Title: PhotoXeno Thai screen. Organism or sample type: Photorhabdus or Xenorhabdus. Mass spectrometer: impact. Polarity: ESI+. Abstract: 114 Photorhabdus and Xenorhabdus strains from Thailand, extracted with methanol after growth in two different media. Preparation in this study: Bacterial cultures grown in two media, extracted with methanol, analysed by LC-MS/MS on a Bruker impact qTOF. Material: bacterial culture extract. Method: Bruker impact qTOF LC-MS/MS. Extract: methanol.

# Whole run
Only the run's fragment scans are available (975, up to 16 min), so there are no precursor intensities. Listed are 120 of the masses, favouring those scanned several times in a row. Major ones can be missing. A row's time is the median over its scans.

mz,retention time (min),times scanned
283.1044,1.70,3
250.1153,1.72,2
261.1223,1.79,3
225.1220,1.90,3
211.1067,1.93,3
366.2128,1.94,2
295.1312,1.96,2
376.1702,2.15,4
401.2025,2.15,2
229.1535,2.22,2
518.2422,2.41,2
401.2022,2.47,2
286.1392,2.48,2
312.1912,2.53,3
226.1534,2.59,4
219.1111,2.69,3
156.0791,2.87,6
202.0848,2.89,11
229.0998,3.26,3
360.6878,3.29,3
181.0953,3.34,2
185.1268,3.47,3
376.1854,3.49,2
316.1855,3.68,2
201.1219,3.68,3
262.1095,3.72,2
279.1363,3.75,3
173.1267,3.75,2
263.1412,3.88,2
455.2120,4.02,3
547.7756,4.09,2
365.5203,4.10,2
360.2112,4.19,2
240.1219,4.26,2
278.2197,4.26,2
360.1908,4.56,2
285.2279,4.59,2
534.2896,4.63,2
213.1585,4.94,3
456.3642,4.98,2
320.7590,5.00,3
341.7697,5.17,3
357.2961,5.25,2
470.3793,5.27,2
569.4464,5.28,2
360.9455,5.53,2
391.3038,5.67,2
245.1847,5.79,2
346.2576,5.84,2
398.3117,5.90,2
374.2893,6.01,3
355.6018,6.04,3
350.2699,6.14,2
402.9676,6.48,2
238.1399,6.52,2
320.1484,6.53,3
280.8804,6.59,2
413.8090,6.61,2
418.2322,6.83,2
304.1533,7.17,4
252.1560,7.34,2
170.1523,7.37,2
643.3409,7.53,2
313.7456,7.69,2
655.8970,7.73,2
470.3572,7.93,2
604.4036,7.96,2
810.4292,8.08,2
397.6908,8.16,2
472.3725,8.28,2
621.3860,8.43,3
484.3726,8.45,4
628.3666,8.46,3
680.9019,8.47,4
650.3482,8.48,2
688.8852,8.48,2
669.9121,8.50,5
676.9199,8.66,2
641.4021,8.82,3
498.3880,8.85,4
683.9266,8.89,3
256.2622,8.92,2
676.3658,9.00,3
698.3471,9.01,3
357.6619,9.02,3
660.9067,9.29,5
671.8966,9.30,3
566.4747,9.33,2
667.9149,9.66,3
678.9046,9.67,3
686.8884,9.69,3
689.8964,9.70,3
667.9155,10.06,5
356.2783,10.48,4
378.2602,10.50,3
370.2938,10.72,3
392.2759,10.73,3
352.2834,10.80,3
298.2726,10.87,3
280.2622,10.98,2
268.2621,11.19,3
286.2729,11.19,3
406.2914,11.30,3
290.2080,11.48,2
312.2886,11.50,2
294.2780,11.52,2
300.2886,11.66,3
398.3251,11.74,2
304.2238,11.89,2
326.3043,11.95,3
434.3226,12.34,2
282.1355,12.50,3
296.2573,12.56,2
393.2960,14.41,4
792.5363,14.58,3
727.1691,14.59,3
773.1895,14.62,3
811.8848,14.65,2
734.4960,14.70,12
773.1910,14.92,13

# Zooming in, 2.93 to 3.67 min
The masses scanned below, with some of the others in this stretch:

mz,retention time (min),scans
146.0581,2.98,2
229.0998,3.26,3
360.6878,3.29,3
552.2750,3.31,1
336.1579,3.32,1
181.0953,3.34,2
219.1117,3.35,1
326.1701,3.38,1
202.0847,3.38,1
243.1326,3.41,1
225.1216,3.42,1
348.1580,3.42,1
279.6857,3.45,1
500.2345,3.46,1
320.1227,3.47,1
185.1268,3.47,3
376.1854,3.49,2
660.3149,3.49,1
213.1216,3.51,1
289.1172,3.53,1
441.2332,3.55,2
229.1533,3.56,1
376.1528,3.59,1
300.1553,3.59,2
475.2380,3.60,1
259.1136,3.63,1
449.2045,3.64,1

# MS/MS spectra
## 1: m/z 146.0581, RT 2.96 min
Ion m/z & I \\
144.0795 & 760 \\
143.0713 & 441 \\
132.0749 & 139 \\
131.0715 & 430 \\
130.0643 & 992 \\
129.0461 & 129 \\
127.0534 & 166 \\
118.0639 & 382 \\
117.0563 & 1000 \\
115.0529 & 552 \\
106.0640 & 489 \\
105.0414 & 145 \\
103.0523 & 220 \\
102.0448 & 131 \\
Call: Composition C9H8NO+; not identified further. Possibly formed in the source.

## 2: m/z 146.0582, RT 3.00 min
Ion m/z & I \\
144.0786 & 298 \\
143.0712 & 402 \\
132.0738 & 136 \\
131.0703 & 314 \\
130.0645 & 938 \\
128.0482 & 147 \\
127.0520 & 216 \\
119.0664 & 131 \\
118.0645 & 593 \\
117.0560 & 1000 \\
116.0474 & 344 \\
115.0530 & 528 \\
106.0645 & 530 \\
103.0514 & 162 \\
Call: Composition C9H8NO+; not identified further. Possibly formed in the source.

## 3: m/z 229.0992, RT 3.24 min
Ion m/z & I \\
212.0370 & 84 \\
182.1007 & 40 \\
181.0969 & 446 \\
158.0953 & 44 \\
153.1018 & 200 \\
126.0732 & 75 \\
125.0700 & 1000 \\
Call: [M+H]+ of C10H16N2O2S; a weak lead is cyclo(methionylpropyl), CSCCC1NC(=O)C2CCCN2C1=O or something close to it.
Assigned peaks: 125.0700 C6H9N2O+ (C4H8OS lost) | 153.1018 C8H13N2O+ (C2H4OS lost) | 181.0969 C9H13N2O2+ (CH4S lost)

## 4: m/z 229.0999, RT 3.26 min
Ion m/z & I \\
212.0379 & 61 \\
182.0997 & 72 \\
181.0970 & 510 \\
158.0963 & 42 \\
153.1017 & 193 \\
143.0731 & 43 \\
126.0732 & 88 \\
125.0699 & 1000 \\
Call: [M+H]+ of C10H16N2O2S; a weak lead is cyclo(methionylpropyl), CSCCC1NC(=O)C2CCCN2C1=O or something close to it.
Assigned peaks: 125.0699 C6H9N2O+ (C4H8OS lost) | 153.1017 C8H13N2O+ (C2H4OS lost) | 181.0970 C9H13N2O2+ (CH4S lost)

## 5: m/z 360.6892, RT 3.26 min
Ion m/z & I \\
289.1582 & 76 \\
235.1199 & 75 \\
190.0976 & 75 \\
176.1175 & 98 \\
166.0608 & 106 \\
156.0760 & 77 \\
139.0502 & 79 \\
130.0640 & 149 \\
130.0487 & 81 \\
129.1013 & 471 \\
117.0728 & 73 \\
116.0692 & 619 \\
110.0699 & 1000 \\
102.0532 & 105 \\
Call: By mass alone: 116.0692 C5H10NO2+, 102.0532 C4H8NO2+.

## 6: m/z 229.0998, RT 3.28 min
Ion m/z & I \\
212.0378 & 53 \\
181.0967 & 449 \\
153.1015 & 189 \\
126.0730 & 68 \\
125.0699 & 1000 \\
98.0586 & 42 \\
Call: [M+H]+ of C10H16N2O2S; a weak lead is cyclo(methionylpropyl), CSCCC1NC(=O)C2CCCN2C1=O or something close to it.
Assigned peaks: 98.0586 C5H8NO+ (C5H9NOS lost) | 125.0699 C6H9N2O+ (C4H8OS lost) | 153.1015 C8H13N2O+ (C2H4OS lost) | 181.0967 C9H13N2O2+ (CH4S lost)

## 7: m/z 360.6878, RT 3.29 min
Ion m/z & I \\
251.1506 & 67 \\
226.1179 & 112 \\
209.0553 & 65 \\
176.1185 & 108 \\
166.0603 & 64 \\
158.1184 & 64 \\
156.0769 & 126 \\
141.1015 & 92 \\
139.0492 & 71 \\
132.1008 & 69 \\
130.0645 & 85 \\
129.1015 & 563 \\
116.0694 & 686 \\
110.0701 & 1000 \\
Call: By mass alone: 158.1184 C8H16NO2+, 116.0694 C5H10NO2+.

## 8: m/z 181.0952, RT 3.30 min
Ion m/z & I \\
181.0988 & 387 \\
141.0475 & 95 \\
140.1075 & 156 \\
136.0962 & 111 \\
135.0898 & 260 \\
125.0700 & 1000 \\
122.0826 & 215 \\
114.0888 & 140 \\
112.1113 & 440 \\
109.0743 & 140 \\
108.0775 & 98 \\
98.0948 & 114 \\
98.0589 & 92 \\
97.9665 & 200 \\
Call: Best ion formula, uncertain: C9H13N2O2+. Possibly formed in the source.
Assigned peaks: 98.0589 C5H8NO+ (C4H5NO lost) | 98.0948 C6H12N+ (C3HNO2 lost) | 109.0743 C6H9N2+ (C3H4O2 lost) | 114.0888 C6H12NO+ (C3HNO lost) | 125.0700 C6H9N2O+ (C3H4O lost) | 135.0898 C8H11N2+ (CH2O2 lost)

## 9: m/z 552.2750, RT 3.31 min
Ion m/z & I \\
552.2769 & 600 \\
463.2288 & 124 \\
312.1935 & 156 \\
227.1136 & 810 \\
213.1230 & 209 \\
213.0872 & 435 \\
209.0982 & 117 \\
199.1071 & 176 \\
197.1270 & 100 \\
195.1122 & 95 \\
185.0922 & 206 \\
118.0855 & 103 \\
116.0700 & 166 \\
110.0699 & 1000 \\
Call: Likely formula C24H37N7O8 ([M+H]+, ion C24H38N7O8+).
Assigned peaks: 110.0699 C5H8N3+ | 116.0700 C5H10NO2+ | 118.0855 C5H12NO2+ | 185.0922 C8H13N2O3+ | 195.1122 C10H15N2O2+ | 197.1270 C10H17N2O2+ | 199.1071 C9H15N2O3+ | 213.1230 C10H17N2O3+ | 463.2288 C21H31N6O6+ (C3H7NO2 lost) | 552.2769 C24H38N7O8+ (precursor)

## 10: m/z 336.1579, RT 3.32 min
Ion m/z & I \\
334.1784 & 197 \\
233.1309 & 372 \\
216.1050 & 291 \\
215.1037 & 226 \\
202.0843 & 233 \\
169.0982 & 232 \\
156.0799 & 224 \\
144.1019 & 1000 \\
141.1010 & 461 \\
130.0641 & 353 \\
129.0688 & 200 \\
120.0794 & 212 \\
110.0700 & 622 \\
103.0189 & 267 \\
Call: Unassigned.

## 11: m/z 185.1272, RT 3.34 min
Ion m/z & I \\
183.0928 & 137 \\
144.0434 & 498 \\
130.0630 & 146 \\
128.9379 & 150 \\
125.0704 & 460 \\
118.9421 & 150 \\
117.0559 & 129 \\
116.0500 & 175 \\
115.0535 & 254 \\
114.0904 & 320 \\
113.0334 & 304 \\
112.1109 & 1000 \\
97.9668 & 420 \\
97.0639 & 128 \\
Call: Likely formula C9H16N2O2 ([M+H]+, ion C9H17N2O2+).
Assigned peaks: 97.0639 C6H9O+ (C3H8N2O lost) | 112.1109 C7H14N+ (C2H3NO2 lost) | 113.0334 C4H5N2O2+ (C5H12 lost) | 114.0904 C6H12NO+ (C3H5NO lost) | 125.0704 C6H9N2O+ (C3H8O lost)

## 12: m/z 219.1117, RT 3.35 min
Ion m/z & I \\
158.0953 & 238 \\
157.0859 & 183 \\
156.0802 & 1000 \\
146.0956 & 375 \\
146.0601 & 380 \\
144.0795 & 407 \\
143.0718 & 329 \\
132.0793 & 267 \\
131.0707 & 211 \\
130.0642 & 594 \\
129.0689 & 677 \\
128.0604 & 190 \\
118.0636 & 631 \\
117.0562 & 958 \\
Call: Likely formula C12H14N2O2 ([M+H]+, ion C12H15N2O2+). Class: Indoles and derivatives.
Assigned peaks: 118.0636 C8H8N+ (C4H7NO2 lost) | 129.0689 C10H9+ (C2H6N2O2 lost) | 130.0642 C9H8N+ (C3H7NO2 lost) | 132.0793 C9H10N+ (C3H5NO2 lost) | 144.0795 C10H10N+ (C2H5NO2 lost) | 146.0601 C9H8NO+ (C3H7NO lost) | 146.0956 C10H12N+ (C2H3NO2 lost) | 156.0802 C11H10N+ (CH5NO2 lost) | 158.0953 C11H12N+ (CH3NO2 lost)

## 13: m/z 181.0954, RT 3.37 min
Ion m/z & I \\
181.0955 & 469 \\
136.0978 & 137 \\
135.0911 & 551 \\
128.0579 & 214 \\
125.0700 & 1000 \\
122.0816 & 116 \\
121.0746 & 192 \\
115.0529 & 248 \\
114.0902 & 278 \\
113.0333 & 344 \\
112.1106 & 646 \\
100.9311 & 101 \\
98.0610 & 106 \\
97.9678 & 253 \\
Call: Best ion formula, uncertain: C9H13N2O2+.
Assigned peaks: 98.0610 C5H8NO+ (C4H5NO lost) | 113.0333 C4H5N2O2+ (C5H8 lost) | 114.0902 C6H12NO+ (C3HNO lost) | 121.0746 C7H9N2+ (C2H4O2 lost) | 125.0700 C6H9N2O+ (C3H4O lost) | 135.0911 C8H11N2+ (CH2O2 lost) | 181.0955 C9H13N2O2+ (precursor)

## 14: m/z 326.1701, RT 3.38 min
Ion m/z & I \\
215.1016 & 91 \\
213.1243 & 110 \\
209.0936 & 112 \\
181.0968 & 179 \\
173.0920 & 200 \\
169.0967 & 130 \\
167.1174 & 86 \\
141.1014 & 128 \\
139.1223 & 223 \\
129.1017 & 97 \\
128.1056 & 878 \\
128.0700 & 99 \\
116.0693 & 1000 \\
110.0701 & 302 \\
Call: By mass alone: 116.0693 C5H10NO2+. Ranked ion formulas (unconfirmed): C15H24N3O5+, score 0.09.

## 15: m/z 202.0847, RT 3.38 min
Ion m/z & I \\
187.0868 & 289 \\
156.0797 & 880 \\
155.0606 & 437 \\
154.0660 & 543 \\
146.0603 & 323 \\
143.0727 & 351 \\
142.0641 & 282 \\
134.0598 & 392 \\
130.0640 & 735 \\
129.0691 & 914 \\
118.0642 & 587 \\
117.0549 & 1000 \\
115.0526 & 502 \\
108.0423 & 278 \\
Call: Comes out with scan 12, and the two masses fit one molecule, C12H14N2O2, as [M+H]+ there and [M+H-NH3]+ here. The ion is then C12H12NO2+.
Assigned peaks: 108.0423 C6H6NO+ (C6H6O lost) | 115.0526 C9H7+ (C3H5NO2 lost) | 118.0642 C8H8N+ (C4H4O2 lost) | 129.0691 C10H9+ (C2H3NO2 lost) | 130.0640 C9H8N+ (C3H4O2 lost) | 134.0598 C8H8NO+ (C4H4O lost) | 142.0641 C10H8N+ (C2H4O2 lost) | 146.0603 C9H8NO+ (C3H4O lost) | 154.0660 C11H8N+ (CH4O2 lost) | 156.0797 C11H10N+ (CH2O2 lost)

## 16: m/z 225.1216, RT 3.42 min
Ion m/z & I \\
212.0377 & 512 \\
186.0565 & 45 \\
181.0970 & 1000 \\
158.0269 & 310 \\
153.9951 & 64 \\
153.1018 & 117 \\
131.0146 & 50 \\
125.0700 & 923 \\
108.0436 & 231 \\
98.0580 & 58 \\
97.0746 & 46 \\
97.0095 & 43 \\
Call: Composition C11H17N2O3+; not identified further. This scan alone may not settle the call.
Assigned peaks: 97.0746 C5H9N2+ (C6H8O3 lost) | 98.0580 C5H8NO+ (C6H9NO2 lost) | 108.0436 C6H6NO+ (C5H11NO2 lost) | 125.0700 C6H9N2O+ (C5H8O2 lost) | 153.1018 C8H13N2O+ (C3H4O2 lost) | 181.0970 C9H13N2O2+ (C2H4O lost)

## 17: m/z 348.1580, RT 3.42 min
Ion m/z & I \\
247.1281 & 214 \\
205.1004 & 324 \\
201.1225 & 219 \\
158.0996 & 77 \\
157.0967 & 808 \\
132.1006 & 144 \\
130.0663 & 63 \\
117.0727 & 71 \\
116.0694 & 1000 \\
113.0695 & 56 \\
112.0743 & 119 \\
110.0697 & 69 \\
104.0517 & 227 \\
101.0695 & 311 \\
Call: Likely formula C14H25N3O5S ([M+H]+, ion C14H26N3O5S+).
Candidates for C14H25N3O5S [M+H]+, with the chance of each: Thr-Met-Pro, CSCCC(NC(=O)C(N)C(C)O)C(=O)N1CCCC1C(=O)O (0.24) | not listed (0.76)
Assigned peaks: 101.0695 C4H9N2O+ | 104.0517 C4H10NS+ | 110.0697 C5H8N3+ | 112.0743 C6H10NO+ | 113.0695 C5H9N2O+ | 116.0694 C5H10NO2+ | 130.0663 C6H12NS+ | 132.1006 C6H14NO2+ | 157.0967 C7H13N2O2+ (C7H13NO3S lost) | 201.1225 C9H17N2O3+ (C5H9NO2S lost) | 205.1004 C8H17N2O2S+ (C6H9NO3 lost) | 247.1281 C10H19N2O5+ (C4H7NS lost)

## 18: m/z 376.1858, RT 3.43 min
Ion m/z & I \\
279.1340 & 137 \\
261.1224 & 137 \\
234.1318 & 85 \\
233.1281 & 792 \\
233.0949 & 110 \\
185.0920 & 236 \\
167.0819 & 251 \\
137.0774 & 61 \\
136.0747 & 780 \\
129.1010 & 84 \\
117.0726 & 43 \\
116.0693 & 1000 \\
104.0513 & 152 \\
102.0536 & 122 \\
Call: Best ion formula, uncertain: C16H30N3O5S+.
Assigned peaks: 102.0536 C4H8NO2+ | 104.0513 C4H10NS+ | 116.0693 C5H10NO2+ | 136.0747 C8H10NO+ | 185.0920 C8H13N2O3+ (C8H17NO2S lost) | 233.0949 C9H17N2O3S+ (C7H13NO2 lost)

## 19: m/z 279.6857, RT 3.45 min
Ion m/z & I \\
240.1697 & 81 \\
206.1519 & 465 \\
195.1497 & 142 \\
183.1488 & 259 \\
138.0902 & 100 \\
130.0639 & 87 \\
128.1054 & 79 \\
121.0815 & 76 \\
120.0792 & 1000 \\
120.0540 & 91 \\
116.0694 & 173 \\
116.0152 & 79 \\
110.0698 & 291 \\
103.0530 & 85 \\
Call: No confident match or formula.

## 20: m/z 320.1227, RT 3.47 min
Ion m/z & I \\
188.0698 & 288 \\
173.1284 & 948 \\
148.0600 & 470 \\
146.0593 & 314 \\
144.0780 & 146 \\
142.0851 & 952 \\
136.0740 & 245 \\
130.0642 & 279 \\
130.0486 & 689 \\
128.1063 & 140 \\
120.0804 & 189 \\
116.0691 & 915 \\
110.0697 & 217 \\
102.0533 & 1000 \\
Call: Best ion formula, uncertain: C15H18N3O5+.
Assigned peaks: 102.0533 C4H8NO2+ | 110.0697 C5H8N3+ | 116.0691 C5H10NO2+ | 120.0804 C8H10N+ | 128.1063 C7H14NO+ (C8H4N2O4 lost) | 130.0486 C5H8NO3+ (C10H10N2O2 lost) | 130.0642 C9H8N+ (C6H10N2O5 lost) | 136.0740 C8H10NO+ (C7H8N2O4 lost) | 142.0851 C7H12NO2+ (C8H6N2O3 lost) | 146.0593 C9H8NO+ (C6H10N2O4 lost) | 148.0600 C5H10NO4+ (C10H8N2O lost) | 188.0698 C11H10NO2+ (C4H8N2O3 lost)

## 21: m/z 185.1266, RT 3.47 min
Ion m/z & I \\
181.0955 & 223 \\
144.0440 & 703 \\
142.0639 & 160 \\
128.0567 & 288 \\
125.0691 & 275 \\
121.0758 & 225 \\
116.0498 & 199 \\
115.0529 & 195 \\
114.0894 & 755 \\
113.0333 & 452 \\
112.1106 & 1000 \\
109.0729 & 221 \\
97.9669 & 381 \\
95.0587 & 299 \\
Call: Likely formula C9H16N2O2 ([M+H]+, ion C9H17N2O2+).
Assigned peaks: 95.0587 C5H7N2+ (C4H10O2 lost) | 112.1106 C7H14N+ (C2H3NO2 lost) | 113.0333 C4H5N2O2+ (C5H12 lost) | 114.0894 C6H12NO+ (C3H5NO lost) | 121.0758 C7H9N2+ | 125.0691 C6H9N2O+ (C3H8O lost)

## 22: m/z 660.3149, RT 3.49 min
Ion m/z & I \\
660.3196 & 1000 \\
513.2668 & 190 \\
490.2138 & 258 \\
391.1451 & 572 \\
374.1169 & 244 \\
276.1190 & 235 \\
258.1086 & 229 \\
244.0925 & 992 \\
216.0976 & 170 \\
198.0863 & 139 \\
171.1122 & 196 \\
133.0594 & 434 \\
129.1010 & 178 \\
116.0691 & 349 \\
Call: Likely formula C27H45N7O12 ([M+H]+, ion C27H46N7O12+).
Assigned peaks: 133.0594 C4H9N2O3+ | 171.1122 C8H15N2O2+ | 198.0863 C8H12N3O3+ | 660.3196 C27H46N7O12+ (precursor)

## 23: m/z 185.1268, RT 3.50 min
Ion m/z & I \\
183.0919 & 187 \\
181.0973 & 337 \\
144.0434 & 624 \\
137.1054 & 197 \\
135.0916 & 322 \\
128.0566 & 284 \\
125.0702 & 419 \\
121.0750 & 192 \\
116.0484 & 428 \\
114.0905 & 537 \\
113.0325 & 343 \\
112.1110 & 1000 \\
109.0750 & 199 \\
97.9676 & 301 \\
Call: Likely formula C9H16N2O2 ([M+H]+, ion C9H17N2O2+). This scan alone may not settle the call.
Assigned peaks: 109.0750 C6H9N2+ (C3H8O2 lost) | 112.1110 C7H14N+ (C2H3NO2 lost) | 113.0325 C4H5N2O2+ (C5H12 lost) | 114.0905 C6H12NO+ (C3H5NO lost) | 121.0750 C7H9N2+ | 125.0702 C6H9N2O+ (C3H8O lost) | 135.0916 C8H11N2+ | 137.1054 C8H13N2+ (CH4O2 lost)

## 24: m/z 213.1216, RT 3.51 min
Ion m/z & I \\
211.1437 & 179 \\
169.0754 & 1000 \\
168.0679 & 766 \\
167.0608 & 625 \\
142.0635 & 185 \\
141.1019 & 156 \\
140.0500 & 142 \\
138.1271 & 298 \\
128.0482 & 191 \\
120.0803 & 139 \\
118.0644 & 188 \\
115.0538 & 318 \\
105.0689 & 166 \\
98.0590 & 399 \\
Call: Unknown.

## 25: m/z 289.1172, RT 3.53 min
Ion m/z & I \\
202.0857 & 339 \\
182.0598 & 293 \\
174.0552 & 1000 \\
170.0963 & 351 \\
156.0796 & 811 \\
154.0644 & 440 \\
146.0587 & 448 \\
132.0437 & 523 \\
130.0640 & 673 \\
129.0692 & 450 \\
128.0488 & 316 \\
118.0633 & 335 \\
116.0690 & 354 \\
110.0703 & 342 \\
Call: Ranked ion formulas (unconfirmed): C15H17N2O4+, score 0.57. Top candidate: [M+H]+ of C15H16N2O4. If C15H17N2O4+: assigned product ions: 202.0857 C12H12NO2+, 182.0598 C12H8NO+, 174.0552 C10H8NO2+, 170.0963 C12H12N+, 156.0796 C11H10N+, 154.0644 C11H8N+, 146.0587 C9H8NO+, 132.0437 C8H6NO+, 130.0640 C9H8N+, 129.0692 C10H9+, 128.0488 C9H6N+, 118.0633 C8H8N+, 116.0690 C5H10NO2+.

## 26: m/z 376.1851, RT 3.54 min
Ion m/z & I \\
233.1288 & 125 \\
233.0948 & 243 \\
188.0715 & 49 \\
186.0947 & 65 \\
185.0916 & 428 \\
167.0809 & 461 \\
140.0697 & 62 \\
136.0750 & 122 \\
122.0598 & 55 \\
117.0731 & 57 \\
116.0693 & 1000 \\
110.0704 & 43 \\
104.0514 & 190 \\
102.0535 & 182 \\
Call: Best ion formula, uncertain: C16H30N3O5S+.
Assigned peaks: 102.0535 C4H8NO2+ | 104.0514 C4H10NS+ | 110.0704 C5H8N3+ | 116.0693 C5H10NO2+ | 122.0598 C7H8NO+ | 136.0750 C8H10NO+ | 140.0697 C7H10NO2+ | 167.0809 C8H11N2O2+ | 185.0916 C8H13N2O3+ (C8H17NO2S lost) | 233.0948 C9H17N2O3S+ (C7H13NO2 lost)

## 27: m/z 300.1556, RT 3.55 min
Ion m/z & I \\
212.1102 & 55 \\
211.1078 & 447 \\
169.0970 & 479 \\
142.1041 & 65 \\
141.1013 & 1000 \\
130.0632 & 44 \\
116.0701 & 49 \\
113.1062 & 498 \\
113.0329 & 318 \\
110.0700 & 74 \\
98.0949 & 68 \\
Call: By mass alone: 113.1062 C6H13N2+, 98.0949 C6H12N+.

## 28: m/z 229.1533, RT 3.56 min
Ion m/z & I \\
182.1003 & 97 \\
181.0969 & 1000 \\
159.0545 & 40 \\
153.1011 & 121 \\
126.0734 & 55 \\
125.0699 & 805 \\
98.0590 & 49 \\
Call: Best ion formula, uncertain: C11H21N2O3+.
Assigned peaks: 98.0590 C5H8NO+ (C6H13NO2 lost) | 125.0699 C6H9N2O+ (C5H12O2 lost) | 153.1011 C8H13N2O+ (C3H8O2 lost) | 181.0969 C9H13N2O2+

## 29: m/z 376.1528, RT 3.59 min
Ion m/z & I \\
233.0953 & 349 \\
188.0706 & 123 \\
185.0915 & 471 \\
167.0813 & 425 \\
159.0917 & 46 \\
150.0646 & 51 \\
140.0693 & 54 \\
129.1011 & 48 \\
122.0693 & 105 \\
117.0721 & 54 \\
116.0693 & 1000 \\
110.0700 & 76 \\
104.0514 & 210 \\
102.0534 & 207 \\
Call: Likely formula C15H25N3O6S ([M+H]+, ion C15H26N3O6S+).
Candidates for C15H25N3O6S [M+H]+, with the chance of each: Glu-Met-Pro, CSCCC(NC(=O)C(N)CCC(=O)O)C(=O)N1CCCC1C(=O)O (0.43) | not listed (0.57)
Assigned peaks: 102.0534 C4H8NO2+ | 104.0514 C4H10NS+ | 110.0700 C5H8N3+ | 116.0693 C5H10NO2+ | 122.0693 C6H8N3+ | 140.0693 C7H10NO2+ | 150.0646 C7H8N3O+ | 159.0917 C10H11N2+ | 167.0813 C8H11N2O2+ | 185.0915 C8H13N2O3+ (C7H13NO3S lost) | 188.0706 C11H10NO2+ | 233.0953 C9H17N2O3S+ (C6H9NO3 lost)

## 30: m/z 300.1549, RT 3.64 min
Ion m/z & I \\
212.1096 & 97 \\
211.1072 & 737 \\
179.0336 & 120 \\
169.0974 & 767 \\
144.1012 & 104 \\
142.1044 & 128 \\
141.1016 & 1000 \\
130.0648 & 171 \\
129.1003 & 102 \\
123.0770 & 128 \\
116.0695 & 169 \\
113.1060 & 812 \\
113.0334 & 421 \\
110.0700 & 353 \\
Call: Best ion formula, uncertain: C13H22N3O5+. This scan alone may not settle the call.
Assigned peaks: 110.0700 C5H8N3+ (C8H14O5 lost) | 113.0334 C4H5N2O2+ (C9H17NO3 lost) | 113.1060 C6H13N2+ (C7H9NO5 lost) | 116.0695 C5H10NO2+ (C8H12N2O3 lost) | 123.0770 C3H11N2O3+ (C10H11NO2 lost) | 130.0648 C9H8N+ | 141.1016 C7H13N2O+ (C6H9NO4 lost) | 144.1012 C7H14NO2+ (C6H8N2O3 lost) | 169.0974 C8H13N2O2+ (C5H9NO3 lost) | 211.1072 C10H15N2O3+ (C3H7NO2 lost)

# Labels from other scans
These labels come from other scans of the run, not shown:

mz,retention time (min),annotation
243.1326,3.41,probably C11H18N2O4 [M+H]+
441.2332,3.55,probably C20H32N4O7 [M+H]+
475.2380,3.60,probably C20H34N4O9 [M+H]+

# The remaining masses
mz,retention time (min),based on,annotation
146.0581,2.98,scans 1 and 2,probably C9H8NO+
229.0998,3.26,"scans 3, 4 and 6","tentatively cyclo(methionylpropyl) or an isomer, C10H16N2O2S [M+H]+"
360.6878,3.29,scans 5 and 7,unknown
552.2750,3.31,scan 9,probably C24H37N7O8 [M+H]+
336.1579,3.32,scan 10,unknown
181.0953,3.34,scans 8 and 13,tentatively C9H13N2O2+
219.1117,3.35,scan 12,probably C12H14N2O2 [M+H]+
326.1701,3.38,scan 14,unknown
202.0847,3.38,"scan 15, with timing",probably [M+H-NH3]+ of the molecule that gives 219.1117 (C12H14N2O2)
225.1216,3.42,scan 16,probably C11H17N2O3+
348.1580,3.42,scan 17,probably C14H25N3O5S [M+H]+
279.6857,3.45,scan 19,unknown
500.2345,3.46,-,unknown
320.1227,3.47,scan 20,tentatively C15H18N3O5+
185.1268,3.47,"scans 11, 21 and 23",probably C9H16N2O2 [M+H]+
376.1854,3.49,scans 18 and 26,tentatively C16H30N3O5S+
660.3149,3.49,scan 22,probably C27H45N7O12 [M+H]+
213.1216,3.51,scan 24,unknown
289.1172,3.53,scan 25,unknown
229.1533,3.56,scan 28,tentatively C11H21N2O3+
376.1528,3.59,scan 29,probably C15H25N3O6S [M+H]+
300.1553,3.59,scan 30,tentatively C13H22N3O5+
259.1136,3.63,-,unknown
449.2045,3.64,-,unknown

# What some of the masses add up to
- At 3.35 min, 2 masses probably come from one molecule, C12H14N2O2: 219.1117 [M+H]+ and 202.0847 [M+H-NH3]+.